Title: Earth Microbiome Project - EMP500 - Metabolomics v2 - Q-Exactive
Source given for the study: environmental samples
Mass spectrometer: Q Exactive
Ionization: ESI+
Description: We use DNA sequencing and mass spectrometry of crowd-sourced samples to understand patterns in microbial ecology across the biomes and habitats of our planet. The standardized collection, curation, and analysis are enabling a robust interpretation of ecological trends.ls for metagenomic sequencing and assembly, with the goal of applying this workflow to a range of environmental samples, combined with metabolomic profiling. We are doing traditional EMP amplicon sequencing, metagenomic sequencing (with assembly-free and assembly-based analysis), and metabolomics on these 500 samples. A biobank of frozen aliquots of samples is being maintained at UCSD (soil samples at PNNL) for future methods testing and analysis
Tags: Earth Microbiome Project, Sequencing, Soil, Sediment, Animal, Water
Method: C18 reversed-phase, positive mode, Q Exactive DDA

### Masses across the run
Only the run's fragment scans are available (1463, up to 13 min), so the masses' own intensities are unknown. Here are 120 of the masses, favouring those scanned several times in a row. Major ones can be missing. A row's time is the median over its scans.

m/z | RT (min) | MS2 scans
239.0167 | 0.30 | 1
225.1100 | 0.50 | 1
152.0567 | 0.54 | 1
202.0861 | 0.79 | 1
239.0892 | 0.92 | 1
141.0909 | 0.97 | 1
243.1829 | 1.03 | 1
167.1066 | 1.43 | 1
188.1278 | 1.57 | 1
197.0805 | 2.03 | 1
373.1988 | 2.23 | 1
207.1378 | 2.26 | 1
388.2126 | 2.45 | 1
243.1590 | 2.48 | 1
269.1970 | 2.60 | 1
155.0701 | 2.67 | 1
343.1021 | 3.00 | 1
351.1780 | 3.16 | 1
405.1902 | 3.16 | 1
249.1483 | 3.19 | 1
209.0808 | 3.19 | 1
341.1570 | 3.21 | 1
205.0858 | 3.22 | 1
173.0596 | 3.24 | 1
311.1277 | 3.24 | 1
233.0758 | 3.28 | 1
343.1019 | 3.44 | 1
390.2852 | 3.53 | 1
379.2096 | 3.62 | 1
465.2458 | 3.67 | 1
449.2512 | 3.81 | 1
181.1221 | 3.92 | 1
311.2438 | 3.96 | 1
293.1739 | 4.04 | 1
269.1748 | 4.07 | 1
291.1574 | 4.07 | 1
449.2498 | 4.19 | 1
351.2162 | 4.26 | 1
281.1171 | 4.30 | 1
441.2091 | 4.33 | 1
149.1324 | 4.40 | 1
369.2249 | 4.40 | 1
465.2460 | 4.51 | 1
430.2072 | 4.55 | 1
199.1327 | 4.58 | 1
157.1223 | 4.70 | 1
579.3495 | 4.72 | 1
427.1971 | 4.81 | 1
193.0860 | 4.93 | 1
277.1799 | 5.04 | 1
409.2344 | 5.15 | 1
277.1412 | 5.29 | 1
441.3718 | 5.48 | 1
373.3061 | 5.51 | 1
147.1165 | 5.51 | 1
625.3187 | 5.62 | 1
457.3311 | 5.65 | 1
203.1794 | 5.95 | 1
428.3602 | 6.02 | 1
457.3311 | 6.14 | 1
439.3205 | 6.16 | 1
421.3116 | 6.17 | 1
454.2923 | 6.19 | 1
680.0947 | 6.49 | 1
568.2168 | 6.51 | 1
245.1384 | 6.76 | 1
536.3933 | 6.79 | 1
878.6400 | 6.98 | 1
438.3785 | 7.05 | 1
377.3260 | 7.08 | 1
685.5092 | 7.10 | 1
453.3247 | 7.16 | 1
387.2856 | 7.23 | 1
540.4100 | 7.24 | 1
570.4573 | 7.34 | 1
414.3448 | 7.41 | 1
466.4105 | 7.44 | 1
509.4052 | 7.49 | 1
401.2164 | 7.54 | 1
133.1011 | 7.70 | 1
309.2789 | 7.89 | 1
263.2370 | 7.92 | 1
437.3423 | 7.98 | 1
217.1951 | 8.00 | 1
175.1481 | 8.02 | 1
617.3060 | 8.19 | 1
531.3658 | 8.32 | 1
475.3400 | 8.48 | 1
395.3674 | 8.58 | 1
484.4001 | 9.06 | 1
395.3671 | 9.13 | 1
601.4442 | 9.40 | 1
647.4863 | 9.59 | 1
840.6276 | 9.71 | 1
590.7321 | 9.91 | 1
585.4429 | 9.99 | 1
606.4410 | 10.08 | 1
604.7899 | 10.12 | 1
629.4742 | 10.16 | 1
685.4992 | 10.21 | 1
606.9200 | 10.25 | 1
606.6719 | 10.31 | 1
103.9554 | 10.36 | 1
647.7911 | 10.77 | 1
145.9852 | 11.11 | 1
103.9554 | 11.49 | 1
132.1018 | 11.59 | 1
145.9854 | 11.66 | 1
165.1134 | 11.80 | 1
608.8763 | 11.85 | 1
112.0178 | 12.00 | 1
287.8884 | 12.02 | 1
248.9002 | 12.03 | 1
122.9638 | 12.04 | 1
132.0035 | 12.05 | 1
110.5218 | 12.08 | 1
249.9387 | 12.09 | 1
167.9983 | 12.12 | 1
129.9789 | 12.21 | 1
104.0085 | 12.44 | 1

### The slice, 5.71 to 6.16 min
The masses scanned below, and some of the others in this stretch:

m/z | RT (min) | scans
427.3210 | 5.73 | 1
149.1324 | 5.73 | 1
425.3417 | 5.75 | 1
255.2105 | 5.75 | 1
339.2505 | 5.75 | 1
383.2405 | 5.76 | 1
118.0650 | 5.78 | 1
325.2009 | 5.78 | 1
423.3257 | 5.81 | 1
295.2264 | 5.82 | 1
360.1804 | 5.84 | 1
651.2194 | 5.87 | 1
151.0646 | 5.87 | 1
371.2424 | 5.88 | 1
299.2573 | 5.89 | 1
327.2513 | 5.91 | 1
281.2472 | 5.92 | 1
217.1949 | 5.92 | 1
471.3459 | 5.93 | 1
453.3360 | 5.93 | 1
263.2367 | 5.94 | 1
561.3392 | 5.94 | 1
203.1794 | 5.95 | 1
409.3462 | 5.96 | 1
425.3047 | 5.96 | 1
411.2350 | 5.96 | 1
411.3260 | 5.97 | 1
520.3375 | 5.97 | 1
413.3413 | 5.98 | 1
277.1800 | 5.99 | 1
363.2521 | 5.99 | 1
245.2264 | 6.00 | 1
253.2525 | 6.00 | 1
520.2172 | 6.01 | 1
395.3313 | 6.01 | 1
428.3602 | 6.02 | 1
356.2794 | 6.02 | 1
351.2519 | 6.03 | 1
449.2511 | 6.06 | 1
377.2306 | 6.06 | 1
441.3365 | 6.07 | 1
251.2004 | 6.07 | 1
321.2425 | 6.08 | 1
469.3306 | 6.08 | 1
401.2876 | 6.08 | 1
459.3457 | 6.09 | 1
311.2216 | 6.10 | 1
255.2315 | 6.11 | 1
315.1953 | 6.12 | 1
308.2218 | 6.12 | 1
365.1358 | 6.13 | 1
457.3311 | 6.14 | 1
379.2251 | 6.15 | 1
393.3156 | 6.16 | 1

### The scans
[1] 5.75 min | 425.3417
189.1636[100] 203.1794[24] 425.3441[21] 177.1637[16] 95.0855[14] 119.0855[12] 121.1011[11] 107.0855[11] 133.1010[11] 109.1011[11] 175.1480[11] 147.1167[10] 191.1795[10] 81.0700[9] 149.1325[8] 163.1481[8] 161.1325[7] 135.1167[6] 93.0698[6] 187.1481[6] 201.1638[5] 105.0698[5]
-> The ion is C29H45O2+. (p = 1.00). Likely class: Prenol lipids.
Peak assignments: m/z 425.3441 C29H45O2+ (precursor); m/z 203.1794 C15H23+; m/z 201.1638 C15H21+; m/z 191.1795 C14H23+; m/z 189.1636 C14H21+; m/z 187.1481 C14H19+; m/z 177.1637 C13H21+; m/z 175.1480 C13H19+; m/z 163.1481 C12H19+; m/z 161.1325 C12H17+; m/z 149.1325 C11H17+; m/z 147.1167 C11H15+; m/z 135.1167 C10H15+; m/z 133.1010 C10H13+; m/z 119.0855 C9H11+; m/z 109.1011 C8H13+; m/z 107.0855 C8H11+; m/z 105.0698 C8H9+; m/z 95.0855 C7H11+; m/z 93.0698 C7H9+; m/z 81.0700 C6H9+

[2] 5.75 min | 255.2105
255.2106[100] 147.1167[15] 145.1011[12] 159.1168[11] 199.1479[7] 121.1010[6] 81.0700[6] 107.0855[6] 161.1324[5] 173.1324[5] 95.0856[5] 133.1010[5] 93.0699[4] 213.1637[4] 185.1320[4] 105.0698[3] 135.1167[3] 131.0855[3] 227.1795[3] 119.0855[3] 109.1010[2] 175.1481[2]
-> The ion is C19H27+. (p = 1.00).
Peak assignments: m/z 255.2106 C19H27+ (precursor); m/z 227.1795 C17H23+ loss of C2H4; m/z 213.1637 C16H21+ loss of C3H6; m/z 199.1479 C15H19+ loss of C4H8; m/z 185.1320 C14H17+ loss of C5H10; m/z 175.1481 C13H19+ loss of C6H8; m/z 173.1324 C13H17+ loss of C6H10; m/z 161.1324 C12H17+ loss of C7H10; m/z 159.1168 C12H15+ loss of C7H12; m/z 147.1167 C11H15+ loss of C8H12; m/z 145.1011 C11H13+ loss of C8H14; m/z 135.1167 C10H15+ loss of C9H12; m/z 133.1010 C10H13+ loss of C9H14; m/z 131.0855 C10H11+ loss of C9H16; m/z 119.0855 C9H11+ loss of C10H16; m/z 109.1010 C8H13+ loss of C11H14; m/z 107.0855 C8H11+ loss of C11H16; m/z 105.0698 C8H9+ loss of C11H18; m/z 95.0856 C7H11+ loss of C12H16; m/z 93.0699 C7H9+ loss of C12H18; m/z 81.0700 C6H9+ loss of C13H18

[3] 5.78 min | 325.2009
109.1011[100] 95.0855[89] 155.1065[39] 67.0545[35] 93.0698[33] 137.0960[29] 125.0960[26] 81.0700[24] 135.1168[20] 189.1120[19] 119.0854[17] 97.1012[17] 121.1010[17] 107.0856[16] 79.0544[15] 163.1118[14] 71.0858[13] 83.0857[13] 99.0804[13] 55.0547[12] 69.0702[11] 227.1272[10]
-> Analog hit: FA 18:3;O2 | [M+H-H2O]+ | delta +31.9898 | +O2. 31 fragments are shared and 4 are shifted. Ion formula C18H29O5+. The scaffold is a hypothesis.
Peak assignments: m/z 163.1118 C11H15O+ loss of C7H14O4; m/z 155.1065 C9H15O2+ loss of C9H14O3; m/z 137.0960 C9H13O+ loss of C9H16O4; m/z 135.1168 C10H15+ loss of C8H14O5; m/z 125.0960 C8H13O+; m/z 119.0854 C9H11+; m/z 109.1011 C8H13+; m/z 107.0856 C8H11+; m/z 97.1012 C7H13+; m/z 95.0855 C7H11+; m/z 93.0698 C7H9+; m/z 83.0857 C6H11+; m/z 81.0700 C6H9+; m/z 79.0544 C6H7+; m/z 69.0702 C5H9+; m/z 67.0545 C5H7+; m/z 55.0547 C4H7+

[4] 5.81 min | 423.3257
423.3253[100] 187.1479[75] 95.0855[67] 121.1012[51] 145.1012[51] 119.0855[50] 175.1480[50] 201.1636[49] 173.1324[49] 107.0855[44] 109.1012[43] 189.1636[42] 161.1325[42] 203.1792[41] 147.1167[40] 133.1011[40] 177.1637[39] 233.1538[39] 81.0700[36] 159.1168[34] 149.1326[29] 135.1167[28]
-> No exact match. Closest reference: Ursolic acid, CC1CCC2(C(=O)O)CCC3(C)C(=CCC4C5(C)CCC(O)C(C)(C)C5CCC43C)C2C1C ([M+H-H2O]+ 439.3571), shifted by -16.0313 (-CH4). 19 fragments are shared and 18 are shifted. That gives C29H43O2+. The formula is firmer than the structure.
Peak assignments: m/z 423.3253 C29H43O2+ (precursor); m/z 233.1538 C15H21O2+ loss of C14H22; m/z 203.1792 C15H23+; m/z 201.1636 C15H21+; m/z 189.1636 C14H21+; m/z 187.1479 C14H19+; m/z 177.1637 C13H21+; m/z 175.1480 C13H19+; m/z 173.1324 C13H17+; m/z 161.1325 C12H17+; m/z 159.1168 C12H15+; m/z 149.1326 C11H17+; m/z 147.1167 C11H15+; m/z 145.1012 C11H13+; m/z 135.1167 C10H15+; m/z 133.1011 C10H13+; m/z 119.0855 C9H11+; m/z 109.1012 C8H13+; m/z 107.0855 C8H11+; m/z 95.0855 C7H11+; m/z 81.0700 C6H9+

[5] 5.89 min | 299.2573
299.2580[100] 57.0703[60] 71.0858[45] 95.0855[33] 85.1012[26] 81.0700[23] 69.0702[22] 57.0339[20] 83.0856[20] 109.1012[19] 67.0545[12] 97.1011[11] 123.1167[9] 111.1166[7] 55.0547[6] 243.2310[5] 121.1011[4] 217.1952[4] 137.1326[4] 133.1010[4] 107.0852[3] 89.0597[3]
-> The ion is C18H35O3+. (p = 1.00).
Peak assignments: m/z 299.2580 C18H35O3+ (precursor); m/z 243.2310 C15H31O2+ loss of C3H4O; m/z 217.1952 C16H25+; m/z 137.1326 C10H17+ loss of C8H18O3; m/z 133.1010 C10H13+; m/z 123.1167 C9H15+ loss of C9H20O3; m/z 111.1166 C8H15+ loss of C10H20O3; m/z 109.1012 C8H13+ loss of C10H22O3; m/z 107.0852 C8H11+; m/z 97.1011 C7H13+; m/z 95.0855 C7H11+; m/z 85.1012 C6H13+; m/z 83.0856 C6H11+; m/z 81.0700 C6H9+; m/z 71.0858 C5H11+; m/z 69.0702 C5H9+; m/z 67.0545 C5H7+; m/z 57.0703 C4H9+; m/z 57.0339 C3H5O+; m/z 55.0547 C4H7+

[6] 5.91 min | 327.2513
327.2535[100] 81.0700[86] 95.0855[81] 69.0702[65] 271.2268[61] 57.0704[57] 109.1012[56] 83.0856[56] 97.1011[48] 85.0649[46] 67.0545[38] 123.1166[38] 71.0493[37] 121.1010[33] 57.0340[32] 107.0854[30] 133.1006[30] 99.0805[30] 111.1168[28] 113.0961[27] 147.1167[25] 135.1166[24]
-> The ion is C19H35O4+. (p = 1.00).
Peak assignments: m/z 327.2535 C19H35O4+ (precursor); m/z 271.2268 C16H31O3+ loss of C3H4O; m/z 147.1167 C11H15+; m/z 135.1166 C10H15+ loss of C9H20O4; m/z 133.1006 C10H13+; m/z 123.1166 C9H15+; m/z 113.0961 C7H13O+; m/z 111.1168 C8H15+; m/z 109.1012 C8H13+; m/z 107.0854 C8H11+; m/z 99.0805 C6H11O+; m/z 97.1011 C7H13+; m/z 95.0855 C7H11+; m/z 85.0649 C5H9O+; m/z 83.0856 C6H11+; m/z 81.0700 C6H9+; m/z 71.0493 C4H7O+; m/z 69.0702 C5H9+; m/z 67.0545 C5H7+; m/z 57.0704 C4H9+; m/z 57.0340 C3H5O+

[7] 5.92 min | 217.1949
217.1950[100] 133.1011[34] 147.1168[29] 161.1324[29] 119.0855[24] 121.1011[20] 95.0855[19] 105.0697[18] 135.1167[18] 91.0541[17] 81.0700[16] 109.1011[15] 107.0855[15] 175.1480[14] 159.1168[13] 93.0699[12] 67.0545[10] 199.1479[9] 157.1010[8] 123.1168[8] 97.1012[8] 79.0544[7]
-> The ion is C16H25+. (p = 1.00).
Peak assignments: m/z 217.1950 C16H25+ (precursor); m/z 175.1480 C13H19+ loss of C3H6; m/z 161.1324 C12H17+ loss of C4H8; m/z 159.1168 C12H15+ loss of C4H10; m/z 147.1168 C11H15+ loss of C5H10; m/z 135.1167 C10H15+ loss of C6H10; m/z 133.1011 C10H13+ loss of C6H12; m/z 123.1168 C9H15+ loss of C7H10; m/z 119.0855 C9H11+ loss of C7H14; m/z 109.1011 C8H13+ loss of C8H12; m/z 107.0855 C8H11+ loss of C8H14; m/z 105.0697 C8H9+ loss of C8H16; m/z 97.1012 C7H13+ loss of C9H12; m/z 95.0855 C7H11+ loss of C9H14; m/z 93.0699 C7H9+ loss of C9H16; m/z 91.0541 C7H7+ loss of C9H18; m/z 81.0700 C6H9+ loss of C10H16; m/z 79.0544 C6H7+ loss of C10H18; m/z 67.0545 C5H7+ loss of C11H18

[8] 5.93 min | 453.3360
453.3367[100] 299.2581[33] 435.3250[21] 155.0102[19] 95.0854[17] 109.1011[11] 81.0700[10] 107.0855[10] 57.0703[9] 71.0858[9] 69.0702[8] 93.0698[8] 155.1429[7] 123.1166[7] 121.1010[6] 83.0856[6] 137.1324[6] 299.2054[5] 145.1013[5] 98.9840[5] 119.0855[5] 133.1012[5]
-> The ion is C30H45O3+. (p = 0.93).
Peak assignments: m/z 453.3367 C30H45O3+ (precursor); m/z 435.3250 C30H43O2+ loss of H2O; m/z 299.2581 C18H35O3+ loss of C12H10; m/z 155.1429 C10H19O+; m/z 145.1013 C11H13+; m/z 137.1324 C10H17+; m/z 133.1012 C10H13+; m/z 123.1166 C9H15+; m/z 119.0855 C9H11+; m/z 109.1011 C8H13+; m/z 107.0855 C8H11+; m/z 95.0854 C7H11+; m/z 93.0698 C7H9+; m/z 83.0856 C6H11+; m/z 81.0700 C6H9+; m/z 71.0858 C5H11+; m/z 69.0702 C5H9+; m/z 57.0703 C4H9+
Candidates for C30H46O4 [M+H-H2O]+, with the chance of each: enoxolone, CC1(C(=O)O)CCC2(C)CCC3(C)C(=CC(=O)C4C5(C)CCC(O)C(C)(C)C5CCC43C)C2C1: 0.11; other: 0.89

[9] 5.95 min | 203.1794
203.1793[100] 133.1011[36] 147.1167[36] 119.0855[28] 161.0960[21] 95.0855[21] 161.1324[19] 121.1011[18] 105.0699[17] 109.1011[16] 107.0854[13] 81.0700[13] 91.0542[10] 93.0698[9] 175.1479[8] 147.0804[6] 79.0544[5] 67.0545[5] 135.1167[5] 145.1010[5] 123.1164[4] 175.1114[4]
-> The ion is C15H23+. (p = 1.00).
Peak assignments: m/z 203.1793 C15H23+ (precursor); m/z 175.1479 C13H19+ loss of C2H4; m/z 161.1324 C12H17+ loss of C3H6; m/z 147.1167 C11H15+ loss of C4H8; m/z 145.1010 C11H13+ loss of C4H10; m/z 135.1167 C10H15+ loss of C5H8; m/z 133.1011 C10H13+ loss of C5H10; m/z 123.1164 C9H15+ loss of C6H8; m/z 119.0855 C9H11+ loss of C6H12; m/z 109.1011 C8H13+ loss of C7H10; m/z 107.0854 C8H11+ loss of C7H12; m/z 105.0699 C8H9+ loss of C7H14; m/z 95.0855 C7H11+ loss of C8H12; m/z 93.0698 C7H9+ loss of C8H14; m/z 91.0542 C7H7+ loss of C8H16; m/z 81.0700 C6H9+ loss of C9H14; m/z 79.0544 C6H7+ loss of C9H16; m/z 67.0545 C5H7+ loss of C10H16

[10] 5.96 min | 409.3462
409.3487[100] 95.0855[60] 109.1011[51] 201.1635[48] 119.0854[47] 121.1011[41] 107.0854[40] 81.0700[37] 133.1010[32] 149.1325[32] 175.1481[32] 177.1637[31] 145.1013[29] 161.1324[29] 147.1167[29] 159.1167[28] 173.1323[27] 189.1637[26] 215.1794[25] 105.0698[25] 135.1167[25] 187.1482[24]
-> The ion is C29H45O+. (p = 1.00).
Peak assignments: m/z 409.3487 C29H45O+ (precursor); m/z 215.1794 C16H23+ loss of C13H22O; m/z 201.1635 C15H21+; m/z 189.1637 C14H21+; m/z 187.1482 C14H19+; m/z 177.1637 C13H21+; m/z 175.1481 C13H19+; m/z 173.1323 C13H17+; m/z 161.1324 C12H17+; m/z 159.1167 C12H15+; m/z 149.1325 C11H17+; m/z 147.1167 C11H15+; m/z 145.1013 C11H13+; m/z 135.1167 C10H15+; m/z 133.1010 C10H13+; m/z 119.0854 C9H11+; m/z 109.1011 C8H13+; m/z 107.0854 C8H11+; m/z 105.0698 C8H9+; m/z 95.0855 C7H11+; m/z 81.0700 C6H9+

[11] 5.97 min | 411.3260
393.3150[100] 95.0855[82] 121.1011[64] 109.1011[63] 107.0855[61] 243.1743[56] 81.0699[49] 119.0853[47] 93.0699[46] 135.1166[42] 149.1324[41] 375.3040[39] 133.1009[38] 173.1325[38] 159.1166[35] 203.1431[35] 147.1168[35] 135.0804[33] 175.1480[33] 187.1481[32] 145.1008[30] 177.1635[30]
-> The ion is C28H43O2+. (p = 1.00).
Peak assignments: m/z 393.3150 C28H41O+ loss of H2O; m/z 375.3040 C28H39+ loss of 2 H2O; m/z 243.1743 C17H23O+ loss of C11H20O; m/z 203.1431 C14H19O+; m/z 187.1481 C14H19+; m/z 177.1635 C13H21+; m/z 175.1480 C13H19+; m/z 173.1325 C13H17+; m/z 159.1166 C12H15+; m/z 149.1324 C11H17+; m/z 147.1168 C11H15+; m/z 145.1008 C11H13+; m/z 135.1166 C10H15+; m/z 135.0804 C9H11O+; m/z 133.1009 C10H13+; m/z 119.0853 C9H11+; m/z 109.1011 C8H13+; m/z 107.0855 C8H11+; m/z 95.0855 C7H11+; m/z 93.0699 C7H9+; m/z 81.0699 C6H9+
Candidates for C28H44O3 [M+H-H2O]+, with the chance of each: Ergosterol peroxide, CC(C)C(C)C=CC(C)C1CCC2C1(C)CCC1C23C=CC2(CC(O)CCC12C)OO3: 0.22; other: 0.78

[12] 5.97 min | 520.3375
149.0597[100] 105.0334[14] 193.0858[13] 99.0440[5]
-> The ion is C26H51NO7P+. (p = 1.00). Likely class: Glycerophospholipids.
Peak assignments: m/z 193.0858 C11H13O3+; m/z 149.0597 C9H9O2+; m/z 105.0334 C7H5O+; m/z 99.0440 C5H7O2+

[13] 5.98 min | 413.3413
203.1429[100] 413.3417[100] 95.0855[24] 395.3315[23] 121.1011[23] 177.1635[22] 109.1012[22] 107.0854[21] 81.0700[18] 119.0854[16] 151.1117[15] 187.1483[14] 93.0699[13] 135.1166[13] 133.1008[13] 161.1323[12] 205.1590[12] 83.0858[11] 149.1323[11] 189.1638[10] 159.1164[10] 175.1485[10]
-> C28H45O2+; most likely C28H44O2 as [M+H]+. No structure assigned. (p = 0.70).
Peak assignments: m/z 413.3417 C28H45O2+ (precursor); m/z 395.3315 C28H43O+ loss of H2O; m/z 205.1590 C14H21O+; m/z 203.1429 C14H19O+; m/z 189.1638 C14H21+; m/z 187.1483 C14H19+; m/z 177.1635 C13H21+; m/z 175.1485 C13H19+; m/z 161.1323 C12H17+; m/z 159.1164 C12H15+; m/z 151.1117 C10H15O+; m/z 149.1323 C11H17+; m/z 135.1166 C10H15+; m/z 133.1008 C10H13+; m/z 119.0854 C9H11+; m/z 109.1012 C8H13+; m/z 107.0854 C8H11+; m/z 95.0855 C7H11+; m/z 93.0699 C7H9+; m/z 83.0858 C6H11+; m/z 81.0700 C6H9+
Candidates for C28H44O2 [M+H]+, with the chance of each: CC(C)C1=C2C3CCC4C(C)(CCC5C(C)C(O)CCC54C)C3CCC2(C)CC1=O: 0.36; 1alpha-hydroxyvitamin D2, C=C1C(=CC=C2CCCC3(C)C2CCC3C(C)C=CC(C)C(C)C)CC(O)CC1O: 0.05; CC1CCC2(CO)CCC3(C)C(CCC4C5(C)C=CC(=O)C(C)(C)C5CCC43C)C12: 0.04; other: 0.55

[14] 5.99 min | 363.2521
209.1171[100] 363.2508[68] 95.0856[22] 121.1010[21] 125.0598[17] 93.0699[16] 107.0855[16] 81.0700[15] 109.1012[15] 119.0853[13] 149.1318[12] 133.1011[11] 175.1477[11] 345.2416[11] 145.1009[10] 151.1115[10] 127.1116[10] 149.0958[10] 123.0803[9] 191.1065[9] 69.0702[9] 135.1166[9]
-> The ion is C22H35O4+. (p = 0.99).
Peak assignments: m/z 363.2508 C22H35O4+ (precursor); m/z 345.2416 C22H33O3+ loss of H2O; m/z 209.1171 C12H17O3+ loss of C10H18O; m/z 191.1065 C12H15O2+ loss of C10H20O2; m/z 175.1477 C13H19+ loss of C9H16O4; m/z 151.1115 C10H15O+; m/z 149.1318 C11H17+; m/z 149.0958 C10H13O+; m/z 145.1009 C11H13+; m/z 135.1166 C10H15+; m/z 133.1011 C10H13+; m/z 127.1116 C8H15O+; m/z 125.0598 C7H9O2+; m/z 123.0803 C8H11O+; m/z 119.0853 C9H11+; m/z 109.1012 C8H13+; m/z 107.0855 C8H11+; m/z 95.0856 C7H11+; m/z 93.0699 C7H9+; m/z 81.0700 C6H9+; m/z 69.0702 C5H9+

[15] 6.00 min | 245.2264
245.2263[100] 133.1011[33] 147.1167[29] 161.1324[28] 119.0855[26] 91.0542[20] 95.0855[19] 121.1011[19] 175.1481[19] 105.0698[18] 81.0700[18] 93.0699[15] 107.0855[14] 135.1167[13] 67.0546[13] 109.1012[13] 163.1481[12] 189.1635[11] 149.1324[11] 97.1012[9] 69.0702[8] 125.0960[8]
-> The ion is C18H29+. (p = 1.00).
Peak assignments: m/z 245.2263 C18H29+ (precursor); m/z 189.1635 C14H21+ loss of C4H8; m/z 175.1481 C13H19+ loss of C5H10; m/z 163.1481 C12H19+ loss of C6H10; m/z 161.1324 C12H17+ loss of C6H12; m/z 149.1324 C11H17+ loss of C7H12; m/z 147.1167 C11H15+ loss of C7H14; m/z 135.1167 C10H15+ loss of C8H14; m/z 133.1011 C10H13+ loss of C8H16; m/z 119.0855 C9H11+ loss of C9H18; m/z 109.1012 C8H13+ loss of C10H16; m/z 107.0855 C8H11+ loss of C10H18; m/z 105.0698 C8H9+ loss of C10H20; m/z 97.1012 C7H13+ loss of C11H16; m/z 95.0855 C7H11+ loss of C11H18; m/z 93.0699 C7H9+ loss of C11H20; m/z 91.0542 C7H7+ loss of C11H22; m/z 81.0700 C6H9+ loss of C12H20; m/z 69.0702 C5H9+ loss of C13H20; m/z 67.0546 C5H7+ loss of C13H22

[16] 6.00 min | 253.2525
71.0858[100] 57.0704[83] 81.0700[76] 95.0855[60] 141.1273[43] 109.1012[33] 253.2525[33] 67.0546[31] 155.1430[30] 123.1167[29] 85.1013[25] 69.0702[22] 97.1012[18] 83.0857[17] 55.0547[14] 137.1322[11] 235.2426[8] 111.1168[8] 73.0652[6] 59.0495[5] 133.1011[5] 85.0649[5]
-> The ion is C17H33O+. (p = 1.00). Likely class: Fatty Acyls.
Peak assignments: m/z 253.2525 C17H33O+ (precursor); m/z 235.2426 C17H31+ loss of H2O; m/z 155.1430 C10H19O+ loss of C7H14; m/z 141.1273 C9H17O+ loss of C8H16; m/z 137.1322 C10H17+ loss of C7H16O; m/z 123.1167 C9H15+ loss of C8H18O; m/z 111.1168 C8H15+ loss of C9H18O; m/z 109.1012 C8H13+ loss of C9H20O; m/z 97.1012 C7H13+ loss of C10H20O; m/z 95.0855 C7H11+ loss of C10H22O; m/z 85.1013 C6H13+ loss of C11H20O; m/z 85.0649 C5H9O+ loss of C12H24; m/z 83.0857 C6H11+ loss of C11H22O; m/z 81.0700 C6H9+ loss of C11H24O; m/z 73.0652 C4H9O+ loss of C13H24; m/z 71.0858 C5H11+ loss of C12H22O; m/z 69.0702 C5H9+ loss of C12H24O; m/z 67.0546 C5H7+ loss of C12H26O; m/z 59.0495 C3H7O+ loss of C14H26; m/z 57.0704 C4H9+ loss of C13H24O; m/z 55.0547 C4H7+ loss of C13H26O

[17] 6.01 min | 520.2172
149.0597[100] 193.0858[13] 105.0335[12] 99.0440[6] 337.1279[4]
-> C26H34NO10+; most likely C26H30O10 as [M+NH4]+. No structure assigned. (p = 0.97). Likely class: Benzene and substituted derivatives.
Peak assignments: m/z 337.1279 C17H21O7+ loss of C9H13NO3; m/z 193.0858 C11H13O3+; m/z 149.0597 C9H9O2+; m/z 105.0335 C7H5O+; m/z 99.0440 C5H7O2+
Candidates for C26H30O10 [M+NH4]+, with the chance of each: O=C(CCC(=O)OCCOCCOC(=O)c1ccccc1)OCCOCCOC(=O)c1ccccc1 (in silico): 0.23; other: 0.77

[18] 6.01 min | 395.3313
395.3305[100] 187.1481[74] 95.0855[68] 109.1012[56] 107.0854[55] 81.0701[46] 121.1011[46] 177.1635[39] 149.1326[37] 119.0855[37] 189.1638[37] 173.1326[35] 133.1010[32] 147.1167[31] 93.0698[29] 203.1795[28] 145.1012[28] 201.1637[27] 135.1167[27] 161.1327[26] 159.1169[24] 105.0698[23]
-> Appears at about the same time as scan 13, and together they fit one molecule, C28H44O2, as [M+H]+ there and [M+H-H2O]+ here. The ion is then C28H43O+.
Peak assignments: m/z 395.3305 C28H43O+ (precursor); m/z 203.1795 C15H23+ loss of C13H20O; m/z 201.1637 C15H21+ loss of C13H22O; m/z 189.1638 C14H21+; m/z 187.1481 C14H19+; m/z 177.1635 C13H21+; m/z 173.1326 C13H17+; m/z 161.1327 C12H17+; m/z 159.1169 C12H15+; m/z 149.1326 C11H17+; m/z 147.1167 C11H15+; m/z 145.1012 C11H13+; m/z 135.1167 C10H15+; m/z 133.1010 C10H13+; m/z 119.0855 C9H11+; m/z 109.1012 C8H13+; m/z 107.0854 C8H11+; m/z 105.0698 C8H9+; m/z 95.0855 C7H11+; m/z 93.0698 C7H9+; m/z 81.0701 C6H9+

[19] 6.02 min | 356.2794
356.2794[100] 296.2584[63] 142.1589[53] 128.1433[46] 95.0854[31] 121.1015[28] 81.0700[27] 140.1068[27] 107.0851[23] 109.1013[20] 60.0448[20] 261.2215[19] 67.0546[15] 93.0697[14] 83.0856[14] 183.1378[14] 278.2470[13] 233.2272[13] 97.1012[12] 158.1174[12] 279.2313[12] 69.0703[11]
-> C20H38NO4+; most likely C20H37NO4 as [M+H]+. No structure assigned. (p = 0.82).
Peak assignments: m/z 356.2794 C20H38NO4+ (precursor); m/z 296.2584 C18H34NO2+ loss of C2H4O2; m/z 279.2313 C18H31O2+ loss of C2H7NO2; m/z 278.2470 C18H32NO+ loss of C2H6O3; m/z 261.2215 C18H29O+; m/z 233.2272 C17H29+ loss of C3H9NO4; m/z 183.1378 C11H19O2+ loss of C9H19NO2; m/z 158.1174 C8H16NO2+ loss of C12H22O2; m/z 142.1589 C9H20N+; m/z 140.1068 C8H14NO+; m/z 128.1433 C8H18N+; m/z 109.1013 C8H13+; m/z 107.0851 C8H11+; m/z 97.1012 C7H13+; m/z 95.0854 C7H11+; m/z 93.0697 C7H9+; m/z 83.0856 C6H11+; m/z 81.0700 C6H9+; m/z 69.0703 C5H9+; m/z 67.0546 C5H7+; m/z 60.0448 C2H6NO+

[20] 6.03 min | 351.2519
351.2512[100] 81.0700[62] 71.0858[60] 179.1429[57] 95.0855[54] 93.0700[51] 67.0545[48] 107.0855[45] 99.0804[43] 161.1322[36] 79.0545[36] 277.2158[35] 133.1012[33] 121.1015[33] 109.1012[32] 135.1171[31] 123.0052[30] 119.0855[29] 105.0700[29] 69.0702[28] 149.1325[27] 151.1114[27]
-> The ion is C21H35O4+. (p = 1.00).
Peak assignments: m/z 351.2512 C21H35O4+ (precursor); m/z 277.2158 C18H29O2+ loss of C3H6O2; m/z 179.1429 C12H19O+ loss of C9H16O3; m/z 161.1322 C12H17+ loss of C9H18O4; m/z 151.1114 C10H15O+; m/z 149.1325 C11H17+; m/z 135.1171 C10H15+; m/z 133.1012 C10H13+; m/z 119.0855 C9H11+; m/z 109.1012 C8H13+; m/z 107.0855 C8H11+; m/z 105.0700 C8H9+; m/z 99.0804 C6H11O+; m/z 95.0855 C7H11+; m/z 93.0700 C7H9+; m/z 81.0700 C6H9+; m/z 79.0545 C6H7+; m/z 71.0858 C5H11+; m/z 69.0702 C5H9+; m/z 67.0545 C5H7+

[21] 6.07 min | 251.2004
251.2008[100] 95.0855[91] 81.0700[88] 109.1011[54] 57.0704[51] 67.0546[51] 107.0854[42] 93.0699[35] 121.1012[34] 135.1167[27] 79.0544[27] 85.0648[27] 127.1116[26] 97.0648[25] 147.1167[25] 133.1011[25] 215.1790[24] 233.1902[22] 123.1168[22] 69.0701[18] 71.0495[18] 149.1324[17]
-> The ion is C16H27O2+. (p = 1.00).
Peak assignments: m/z 251.2008 C16H27O2+ (precursor); m/z 233.1902 C16H25O+ loss of H2O; m/z 215.1790 C16H23+ loss of 2 H2O; m/z 149.1324 C11H17+ loss of C5H10O2; m/z 147.1167 C11H15+ loss of C5H12O2; m/z 135.1167 C10H15+ loss of C6H12O2; m/z 133.1011 C10H13+ loss of C6H14O2; m/z 127.1116 C8H15O+ loss of C8H12O; m/z 123.1168 C9H15+ loss of C7H12O2; m/z 109.1011 C8H13+ loss of C8H14O2; m/z 107.0854 C8H11+ loss of C8H16O2; m/z 97.0648 C6H9O+ loss of C10H18O; m/z 95.0855 C7H11+ loss of C9H16O2; m/z 93.0699 C7H9+ loss of C9H18O2; m/z 85.0648 C5H9O+ loss of C11H18O; m/z 81.0700 C6H9+ loss of C10H18O2; m/z 79.0544 C6H7+ loss of C10H20O2; m/z 71.0495 C4H7O+ loss of C12H20O; m/z 69.0701 C5H9+ loss of C11H18O2; m/z 67.0546 C5H7+ loss of C11H20O2; m/z 57.0704 C4H9+ loss of C12H18O2

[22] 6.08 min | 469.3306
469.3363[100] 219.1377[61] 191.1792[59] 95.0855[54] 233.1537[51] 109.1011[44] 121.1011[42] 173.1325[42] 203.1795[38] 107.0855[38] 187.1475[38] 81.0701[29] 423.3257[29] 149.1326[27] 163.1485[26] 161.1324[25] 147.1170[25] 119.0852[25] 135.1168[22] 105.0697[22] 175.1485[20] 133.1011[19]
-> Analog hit: 3-O-acetyl-11-hydroxy-beta-boswellic acid | CC(=O)OC1CCC2(C)C(CCC3(C)C2C(O)C=C2C4C(C)C(C)CCC4(C)CCC23C)C1(C)C(=O)O | [M+H-H2O]+ | delta -28.0313 | -C2H4. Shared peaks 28, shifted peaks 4. Ion formula C30H45O4+. The scaffold is a hypothesis.
Peak assignments: m/z 469.3363 C30H45O4+ (precursor); m/z 233.1537 C15H21O2+; m/z 219.1377 C14H19O2+; m/z 203.1795 C15H23+; m/z 191.1792 C14H23+; m/z 187.1475 C14H19+; m/z 175.1485 C13H19+; m/z 173.1325 C13H17+; m/z 163.1485 C12H19+; m/z 161.1324 C12H17+; m/z 149.1326 C11H17+; m/z 147.1170 C11H15+; m/z 135.1168 C10H15+; m/z 133.1011 C10H13+; m/z 119.0852 C9H11+; m/z 109.1011 C8H13+; m/z 107.0855 C8H11+; m/z 105.0697 C8H9+; m/z 95.0855 C7H11+; m/z 81.0701 C6H9+

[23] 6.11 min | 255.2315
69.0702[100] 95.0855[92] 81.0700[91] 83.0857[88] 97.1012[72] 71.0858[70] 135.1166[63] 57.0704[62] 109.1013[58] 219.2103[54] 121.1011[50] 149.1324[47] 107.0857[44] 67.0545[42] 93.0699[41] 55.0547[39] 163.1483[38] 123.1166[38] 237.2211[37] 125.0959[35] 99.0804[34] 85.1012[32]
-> The ion is C16H31O2+. (p = 1.00).
Peak assignments: m/z 237.2211 C16H29O+ loss of H2O; m/z 219.2103 C16H27+ loss of 2 H2O; m/z 135.1166 C10H15+; m/z 125.0959 C8H13O+ loss of C8H18O; m/z 123.1166 C9H15+ loss of C7H16O2; m/z 109.1013 C8H13+ loss of C8H18O2; m/z 107.0857 C8H11+; m/z 99.0804 C6H11O+ loss of C10H20O; m/z 97.1012 C7H13+ loss of C9H18O2; m/z 95.0855 C7H11+ loss of C9H20O2; m/z 93.0699 C7H9+; m/z 85.1012 C6H13+ loss of C10H18O2; m/z 83.0857 C6H11+ loss of C10H20O2; m/z 81.0700 C6H9+ loss of C10H22O2; m/z 71.0858 C5H11+ loss of C11H20O2; m/z 69.0702 C5H9+ loss of C11H22O2; m/z 67.0545 C5H7+ loss of C11H24O2; m/z 57.0704 C4H9+ loss of C12H22O2; m/z 55.0547 C4H7+

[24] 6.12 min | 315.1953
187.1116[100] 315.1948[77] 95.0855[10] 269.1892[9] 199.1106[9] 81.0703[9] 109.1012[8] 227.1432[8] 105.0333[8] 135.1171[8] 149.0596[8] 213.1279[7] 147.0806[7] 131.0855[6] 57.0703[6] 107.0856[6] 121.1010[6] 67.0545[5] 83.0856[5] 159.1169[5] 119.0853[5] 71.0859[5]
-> The ion is C20H27O3+. (p = 1.00). Likely class: Prenol lipids.
Peak assignments: m/z 315.1948 C20H27O3+ (precursor); m/z 269.1892 C19H25O+ loss of CH2O2; m/z 227.1432 C16H19O+ loss of C4H8O2; m/z 213.1279 C15H17O+ loss of C5H10O2; m/z 187.1116 C13H15O+ loss of C7H12O2; m/z 159.1169 C12H15+ loss of C8H12O3; m/z 149.0596 C9H9O2+ loss of C11H18O; m/z 147.0806 C10H11O+ loss of C10H16O2; m/z 135.1171 C10H15+ loss of C10H12O3; m/z 131.0855 C10H11+ loss of C10H16O3; m/z 119.0853 C9H11+ loss of C11H16O3; m/z 109.1012 C8H13+; m/z 107.0856 C8H11+; m/z 105.0333 C7H5O+; m/z 95.0855 C7H11+; m/z 83.0856 C6H11+; m/z 81.0703 C6H9+; m/z 71.0859 C5H11+; m/z 67.0545 C5H7+; m/z 57.0703 C4H9+

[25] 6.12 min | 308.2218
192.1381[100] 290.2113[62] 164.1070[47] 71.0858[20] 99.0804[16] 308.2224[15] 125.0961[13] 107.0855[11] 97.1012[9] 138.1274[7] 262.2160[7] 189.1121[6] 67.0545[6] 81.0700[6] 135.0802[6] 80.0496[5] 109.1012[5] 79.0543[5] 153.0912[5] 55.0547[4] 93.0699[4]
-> C18H30NO3+; most likely C18H29NO3 as [M+H]+. No structure assigned. (p = 0.93).
Peak assignments: m/z 308.2224 C18H30NO3+ (precursor); m/z 290.2113 C18H28NO2+ loss of H2O; m/z 262.2160 C17H28NO+ loss of CH2O2; m/z 192.1381 C12H18NO+ loss of C6H12O2; m/z 164.1070 C10H14NO+ loss of C8H16O2; m/z 153.0912 C9H13O2+ loss of C9H17NO; m/z 138.1274 C9H16N+ loss of C9H14O3; m/z 135.0802 C9H11O+ loss of C9H19NO2; m/z 125.0961 C8H13O+ loss of C10H17NO2; m/z 109.1012 C8H13+ loss of C10H17NO3; m/z 107.0855 C8H11+; m/z 99.0804 C6H11O+; m/z 97.1012 C7H13+; m/z 93.0699 C7H9+; m/z 81.0700 C6H9+; m/z 80.0496 C5H6N+; m/z 79.0543 C6H7+; m/z 71.0858 C5H11+; m/z 67.0545 C5H7+; m/z 55.0547 C4H7+

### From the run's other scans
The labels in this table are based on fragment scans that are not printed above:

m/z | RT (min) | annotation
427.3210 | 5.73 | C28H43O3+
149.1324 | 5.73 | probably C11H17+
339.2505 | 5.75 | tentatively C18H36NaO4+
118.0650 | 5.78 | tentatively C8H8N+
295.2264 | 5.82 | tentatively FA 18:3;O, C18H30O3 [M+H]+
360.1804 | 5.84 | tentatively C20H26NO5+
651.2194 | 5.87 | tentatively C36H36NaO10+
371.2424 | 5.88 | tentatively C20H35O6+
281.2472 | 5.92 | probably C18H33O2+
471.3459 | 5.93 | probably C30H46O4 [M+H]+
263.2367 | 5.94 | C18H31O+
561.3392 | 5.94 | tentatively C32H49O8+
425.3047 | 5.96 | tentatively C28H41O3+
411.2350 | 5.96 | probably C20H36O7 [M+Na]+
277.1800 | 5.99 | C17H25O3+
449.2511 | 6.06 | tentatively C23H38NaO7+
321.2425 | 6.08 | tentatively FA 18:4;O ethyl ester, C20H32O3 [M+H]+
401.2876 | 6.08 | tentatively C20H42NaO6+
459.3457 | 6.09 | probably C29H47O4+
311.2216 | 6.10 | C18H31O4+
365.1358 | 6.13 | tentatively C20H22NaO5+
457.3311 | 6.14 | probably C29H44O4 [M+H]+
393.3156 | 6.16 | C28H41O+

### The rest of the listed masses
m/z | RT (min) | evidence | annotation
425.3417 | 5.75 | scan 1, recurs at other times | C29H45O2+ (perhaps background, or a peak's tail)
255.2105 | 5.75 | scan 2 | C19H27+
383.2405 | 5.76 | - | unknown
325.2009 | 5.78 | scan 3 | C18H29O5+
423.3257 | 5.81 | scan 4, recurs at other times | C29H43O2+ (perhaps background, or a peak's tail)
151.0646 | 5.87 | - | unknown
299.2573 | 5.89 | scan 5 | C18H35O3+
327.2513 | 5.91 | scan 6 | C19H35O4+
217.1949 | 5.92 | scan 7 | C16H25+
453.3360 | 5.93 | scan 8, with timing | probably [M+H-H2O]+ of the molecule that gives 471.3459 (C30H46O4)
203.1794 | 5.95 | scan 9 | C15H23+
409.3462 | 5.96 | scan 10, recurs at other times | C29H45O+ (perhaps background, or a peak's tail)
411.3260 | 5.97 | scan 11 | C28H43O2+
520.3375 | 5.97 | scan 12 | C26H51NO7P+
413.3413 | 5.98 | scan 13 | probably C28H44O2 [M+H]+
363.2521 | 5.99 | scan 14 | C22H35O4+
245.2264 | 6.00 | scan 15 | C18H29+
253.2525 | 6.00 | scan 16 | C17H33O+
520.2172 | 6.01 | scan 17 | probably C26H30O10 [M+NH4]+
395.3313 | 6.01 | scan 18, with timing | probably [M+H-H2O]+ of the molecule that gives 413.3413 (C28H44O2)
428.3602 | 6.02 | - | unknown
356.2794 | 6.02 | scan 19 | probably C20H37NO4 [M+H]+
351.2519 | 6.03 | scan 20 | C21H35O4+
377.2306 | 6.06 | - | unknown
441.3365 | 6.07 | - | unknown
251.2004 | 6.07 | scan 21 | C16H27O2+
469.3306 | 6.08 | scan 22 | C30H45O4+
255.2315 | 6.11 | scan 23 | C16H31O2+
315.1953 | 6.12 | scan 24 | C20H27O3+
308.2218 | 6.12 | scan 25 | probably C18H29NO3 [M+H]+
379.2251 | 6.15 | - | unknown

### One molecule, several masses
- At 5.93 min, 2 masses probably come from one molecule, C30H46O4: 471.3459 [M+H]+ and 453.3360 [M+H-H2O]+.
- At 5.98 min, 2 masses probably come from one molecule, C28H44O2: 413.3413 [M+H]+ and 395.3313 [M+H-H2O]+.